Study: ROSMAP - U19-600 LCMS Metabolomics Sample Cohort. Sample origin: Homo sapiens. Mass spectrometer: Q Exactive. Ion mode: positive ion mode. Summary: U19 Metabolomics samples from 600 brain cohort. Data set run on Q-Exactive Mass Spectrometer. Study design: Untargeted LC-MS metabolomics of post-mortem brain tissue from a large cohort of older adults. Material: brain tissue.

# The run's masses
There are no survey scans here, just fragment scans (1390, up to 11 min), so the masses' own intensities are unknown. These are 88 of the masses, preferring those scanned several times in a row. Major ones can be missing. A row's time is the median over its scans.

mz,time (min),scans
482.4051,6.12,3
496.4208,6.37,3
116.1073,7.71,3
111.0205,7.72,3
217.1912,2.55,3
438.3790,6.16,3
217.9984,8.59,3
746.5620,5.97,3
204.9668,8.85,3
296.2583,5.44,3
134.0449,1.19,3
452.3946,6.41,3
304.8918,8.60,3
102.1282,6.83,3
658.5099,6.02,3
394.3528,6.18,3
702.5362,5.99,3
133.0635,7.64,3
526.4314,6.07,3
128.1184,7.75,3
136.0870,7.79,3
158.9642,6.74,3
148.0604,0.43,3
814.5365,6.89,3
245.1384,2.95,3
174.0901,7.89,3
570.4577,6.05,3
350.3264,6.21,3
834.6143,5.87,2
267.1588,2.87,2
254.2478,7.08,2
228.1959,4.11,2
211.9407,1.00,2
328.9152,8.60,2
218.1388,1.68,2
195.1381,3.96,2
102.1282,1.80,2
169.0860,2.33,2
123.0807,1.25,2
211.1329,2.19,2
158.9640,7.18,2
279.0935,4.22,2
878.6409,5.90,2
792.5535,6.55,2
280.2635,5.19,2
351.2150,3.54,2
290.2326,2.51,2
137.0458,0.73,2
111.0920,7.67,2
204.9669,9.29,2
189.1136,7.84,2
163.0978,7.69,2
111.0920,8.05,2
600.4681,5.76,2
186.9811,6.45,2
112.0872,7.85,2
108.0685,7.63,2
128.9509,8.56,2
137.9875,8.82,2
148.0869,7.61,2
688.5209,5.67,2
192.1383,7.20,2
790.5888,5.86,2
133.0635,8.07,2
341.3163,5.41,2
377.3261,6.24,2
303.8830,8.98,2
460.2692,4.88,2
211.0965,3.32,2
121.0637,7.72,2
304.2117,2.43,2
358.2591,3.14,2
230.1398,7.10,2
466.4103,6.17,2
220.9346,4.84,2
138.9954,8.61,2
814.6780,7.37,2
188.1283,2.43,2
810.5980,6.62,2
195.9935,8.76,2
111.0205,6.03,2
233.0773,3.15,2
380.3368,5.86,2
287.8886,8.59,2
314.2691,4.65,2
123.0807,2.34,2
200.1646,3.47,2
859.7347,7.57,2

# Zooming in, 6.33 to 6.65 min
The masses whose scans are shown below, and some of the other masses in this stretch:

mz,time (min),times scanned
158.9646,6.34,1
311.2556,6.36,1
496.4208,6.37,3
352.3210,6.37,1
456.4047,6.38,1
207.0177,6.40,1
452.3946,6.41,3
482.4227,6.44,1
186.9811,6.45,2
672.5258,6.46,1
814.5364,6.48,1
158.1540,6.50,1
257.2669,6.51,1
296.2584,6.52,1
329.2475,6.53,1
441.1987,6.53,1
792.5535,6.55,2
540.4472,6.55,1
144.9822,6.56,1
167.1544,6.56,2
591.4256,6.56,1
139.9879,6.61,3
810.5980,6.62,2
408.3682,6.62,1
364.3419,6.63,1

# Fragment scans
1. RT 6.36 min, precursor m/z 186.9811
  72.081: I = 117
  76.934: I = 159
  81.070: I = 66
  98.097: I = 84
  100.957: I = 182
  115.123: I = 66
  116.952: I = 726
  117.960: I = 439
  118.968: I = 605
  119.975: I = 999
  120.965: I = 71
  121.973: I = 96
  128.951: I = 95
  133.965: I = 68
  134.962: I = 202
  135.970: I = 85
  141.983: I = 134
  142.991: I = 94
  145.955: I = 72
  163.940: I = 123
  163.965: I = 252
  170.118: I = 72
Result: Reads as inorganic or metal-containing ion. Estimated probability 0.80.

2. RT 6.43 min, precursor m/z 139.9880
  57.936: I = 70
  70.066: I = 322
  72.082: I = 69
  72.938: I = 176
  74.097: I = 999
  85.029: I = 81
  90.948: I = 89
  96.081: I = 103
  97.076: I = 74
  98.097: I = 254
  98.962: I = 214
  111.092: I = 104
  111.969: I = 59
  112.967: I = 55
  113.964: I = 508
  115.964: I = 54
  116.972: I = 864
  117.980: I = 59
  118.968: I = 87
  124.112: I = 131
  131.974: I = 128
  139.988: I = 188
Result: Reads as inorganic or metal-containing ion. This scan alone may not settle the call. Estimated probability 0.78.

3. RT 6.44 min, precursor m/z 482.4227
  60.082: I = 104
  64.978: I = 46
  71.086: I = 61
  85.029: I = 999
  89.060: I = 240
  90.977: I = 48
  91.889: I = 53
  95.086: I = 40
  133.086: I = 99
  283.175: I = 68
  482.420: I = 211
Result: Best ion formula, uncertain: C29H56NO4+. Estimated probability 0.65.
Peak assignments:
  m/z 482.420 precursor
  m/z 95.086 C7H11+
  m/z 85.029 C4H5O2+
  m/z 71.086 C5H11+
  m/z 60.082 C3H10N+

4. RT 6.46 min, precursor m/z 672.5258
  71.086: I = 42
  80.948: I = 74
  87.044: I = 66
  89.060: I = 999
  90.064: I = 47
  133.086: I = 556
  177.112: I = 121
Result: Likely formula C34H70O11 ([M+NH4]+, ion C34H74NO11+). Estimated probability 0.88. Likely class: Organooxygen compounds.
Possible structures for C34H70O11 [M+NH4]+ (probability):
  CCCCCCCCCCCCCCOCCOCCOCCOCCOCCOCCOCCOCCOCCOCCO 0.28
  CCCCCCCCCCCCC(C)OCCOCCOCCOCCOCCOCCOCCOCCOCCOCCO (in silico) 0.05
  none of these 0.67
Peak assignments:
  m/z 177.112 C8H17O4+
  m/z 133.086 C6H13O3+
  m/z 89.060 C4H9O2+
  m/z 87.044 C4H7O2+
  m/z 71.086 C5H11+

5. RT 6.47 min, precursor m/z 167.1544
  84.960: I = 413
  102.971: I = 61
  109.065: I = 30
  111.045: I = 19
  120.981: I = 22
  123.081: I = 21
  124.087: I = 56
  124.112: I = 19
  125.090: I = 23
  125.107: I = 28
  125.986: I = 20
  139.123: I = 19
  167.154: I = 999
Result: Reads as inorganic or metal-containing ion. This scan alone may not settle the call. Estimated probability 0.78.

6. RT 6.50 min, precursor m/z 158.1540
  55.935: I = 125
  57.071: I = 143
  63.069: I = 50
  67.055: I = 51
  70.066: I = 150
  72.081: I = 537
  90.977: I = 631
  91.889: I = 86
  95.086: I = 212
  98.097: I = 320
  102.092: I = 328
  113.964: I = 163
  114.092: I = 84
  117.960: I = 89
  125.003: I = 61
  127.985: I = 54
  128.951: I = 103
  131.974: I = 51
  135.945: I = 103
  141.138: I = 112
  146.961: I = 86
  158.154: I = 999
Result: Likely formula C9H19NO ([M+H]+, ion C9H20NO+). Estimated probability 0.87.
Possible structures for C9H19NO [M+H]+ (probability):
  N-(2-methylpropyl)pentanamide, CCCCC(=O)NCC(C)C 0.11
  3-methyl-N-(2-methylpropyl)butanamide, CC(C)CNC(=O)CC(C)C 0.08
  N,N-dibutylformamide, CCCCN(C=O)CCCC 0.04
  none of these 0.77
Peak assignments:
  m/z 158.154 precursor
  m/z 114.092 C6H12NO+ (C3H8 lost)
  m/z 102.092 C5H12NO+ (C4H8 lost)
  m/z 98.097 C6H12N+ (C3H8O lost)
  m/z 95.086 C7H11+
  m/z 72.081 C4H10N+ (C5H10O lost)
  m/z 70.066 C4H8N+ (C5H12O lost)
  m/z 67.055 C5H7+
  m/z 57.071 C4H9+ (C5H11NO lost)

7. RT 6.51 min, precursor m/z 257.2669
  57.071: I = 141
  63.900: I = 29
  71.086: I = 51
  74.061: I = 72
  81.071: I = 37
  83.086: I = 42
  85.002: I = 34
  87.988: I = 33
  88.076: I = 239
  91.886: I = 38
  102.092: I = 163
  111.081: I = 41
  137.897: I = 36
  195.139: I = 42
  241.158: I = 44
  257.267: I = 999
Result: Likely formula C16H33NO ([M+H]+, ion C16H34NO+). The selected precursor is its M+1 isotope peak. Estimated probability 0.76.

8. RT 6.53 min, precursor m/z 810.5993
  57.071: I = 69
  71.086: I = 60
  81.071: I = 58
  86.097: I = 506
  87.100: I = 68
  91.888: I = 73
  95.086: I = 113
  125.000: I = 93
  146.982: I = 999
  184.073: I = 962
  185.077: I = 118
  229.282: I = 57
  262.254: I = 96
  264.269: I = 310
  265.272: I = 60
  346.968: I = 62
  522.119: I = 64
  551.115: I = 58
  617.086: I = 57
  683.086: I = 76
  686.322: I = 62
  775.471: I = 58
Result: Ion formula C46H85NO8P+; adduct and structure open. This scan alone may not settle the call. Estimated probability 0.97.
Peak assignments:
  m/z 264.269 C18H34N+
  m/z 262.254 C18H32N+
  m/z 184.073 C5H15NO4P+
  m/z 125.000 C2H6O4P+
  m/z 95.086 C7H11+
  m/z 86.097 C5H12N+
  m/z 81.071 C6H9+
  m/z 71.086 C5H11+
  m/z 57.071 C4H9+

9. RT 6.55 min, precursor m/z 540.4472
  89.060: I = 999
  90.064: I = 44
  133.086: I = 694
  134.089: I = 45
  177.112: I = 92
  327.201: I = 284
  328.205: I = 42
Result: Tentatively CCCCCCCCCCCCCCOCCOCCOCCOCCOCCOCCOCCO or a related isomer (C28H58O8, [M+NH4]+). Estimated probability 0.60.
Peak assignments:
  m/z 327.201 C14H31O8+

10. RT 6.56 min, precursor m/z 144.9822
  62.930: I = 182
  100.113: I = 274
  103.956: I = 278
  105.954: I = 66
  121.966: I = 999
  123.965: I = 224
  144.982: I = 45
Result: Reads as inorganic or metal-containing ion. Estimated probability 0.80.

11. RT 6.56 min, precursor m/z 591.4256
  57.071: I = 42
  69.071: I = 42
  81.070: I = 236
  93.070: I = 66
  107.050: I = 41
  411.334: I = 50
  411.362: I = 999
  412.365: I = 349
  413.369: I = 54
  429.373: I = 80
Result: Tentatively CCC(CCC(C)C1CCC2C3C(=O)C=C4CC(OC5OC(CO)C(O)C(O)C5O)CCC4(C)C3CCC12C)C(C)C or a related isomer (C35H58O7, [M+H]+). Estimated probability 0.64.
Peak assignments:
  m/z 429.373 C29H49O2+ (C6H10O5 lost)
  m/z 411.362 C29H47O+ (C6H12O6 lost)
  m/z 107.050 C7H7O+
  m/z 93.070 C7H9+
  m/z 81.070 C6H9+
  m/z 69.071 C5H9+
  m/z 57.071 C4H9+

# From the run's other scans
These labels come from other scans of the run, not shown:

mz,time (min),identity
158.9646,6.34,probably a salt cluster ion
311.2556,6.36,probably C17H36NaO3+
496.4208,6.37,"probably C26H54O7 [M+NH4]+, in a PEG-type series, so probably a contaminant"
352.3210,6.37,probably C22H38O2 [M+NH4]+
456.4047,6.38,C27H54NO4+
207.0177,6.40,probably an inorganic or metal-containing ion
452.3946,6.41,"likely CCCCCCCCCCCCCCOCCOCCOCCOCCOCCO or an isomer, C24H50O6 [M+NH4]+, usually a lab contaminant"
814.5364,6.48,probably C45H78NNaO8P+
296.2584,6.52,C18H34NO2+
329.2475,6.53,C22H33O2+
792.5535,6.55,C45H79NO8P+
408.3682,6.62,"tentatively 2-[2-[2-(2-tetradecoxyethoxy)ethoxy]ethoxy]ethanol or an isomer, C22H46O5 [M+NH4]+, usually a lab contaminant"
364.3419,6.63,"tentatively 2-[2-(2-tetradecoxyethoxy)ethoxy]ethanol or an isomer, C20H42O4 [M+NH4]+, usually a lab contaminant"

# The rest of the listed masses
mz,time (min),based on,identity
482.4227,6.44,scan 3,tentatively C29H56NO4+
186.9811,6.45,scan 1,probably an inorganic or metal-containing ion
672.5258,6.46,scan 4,probably C34H70O11 [M+NH4]+
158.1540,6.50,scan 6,probably C9H19NO [M+H]+
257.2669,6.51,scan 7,perhaps an isotope peak of C16H34NO+
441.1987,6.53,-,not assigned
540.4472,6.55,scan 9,"tentatively CCCCCCCCCCCCCCOCCOCCOCCOCCOCCOCCOCCO or an isomer, C28H58O8 [M+NH4]+, usually a lab contaminant"
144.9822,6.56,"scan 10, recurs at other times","probably an inorganic or metal-containing ion (perhaps background, or a peak's tail)"
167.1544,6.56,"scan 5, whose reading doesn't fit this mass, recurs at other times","not assigned (perhaps background, or a peak's tail)"
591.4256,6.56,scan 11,"tentatively CCC(CCC(C)C1CCC2C3C(=O)C=C4CC(OC5OC(CO)C(O)C(O)C5O)CCC4(C)C3CCC12C)C(C)C or an isomer, C35H58O7 [M+H]+"
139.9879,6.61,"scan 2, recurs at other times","probably an inorganic or metal-containing ion (perhaps background, or a peak's tail)"
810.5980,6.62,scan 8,probably C46H85NO8P+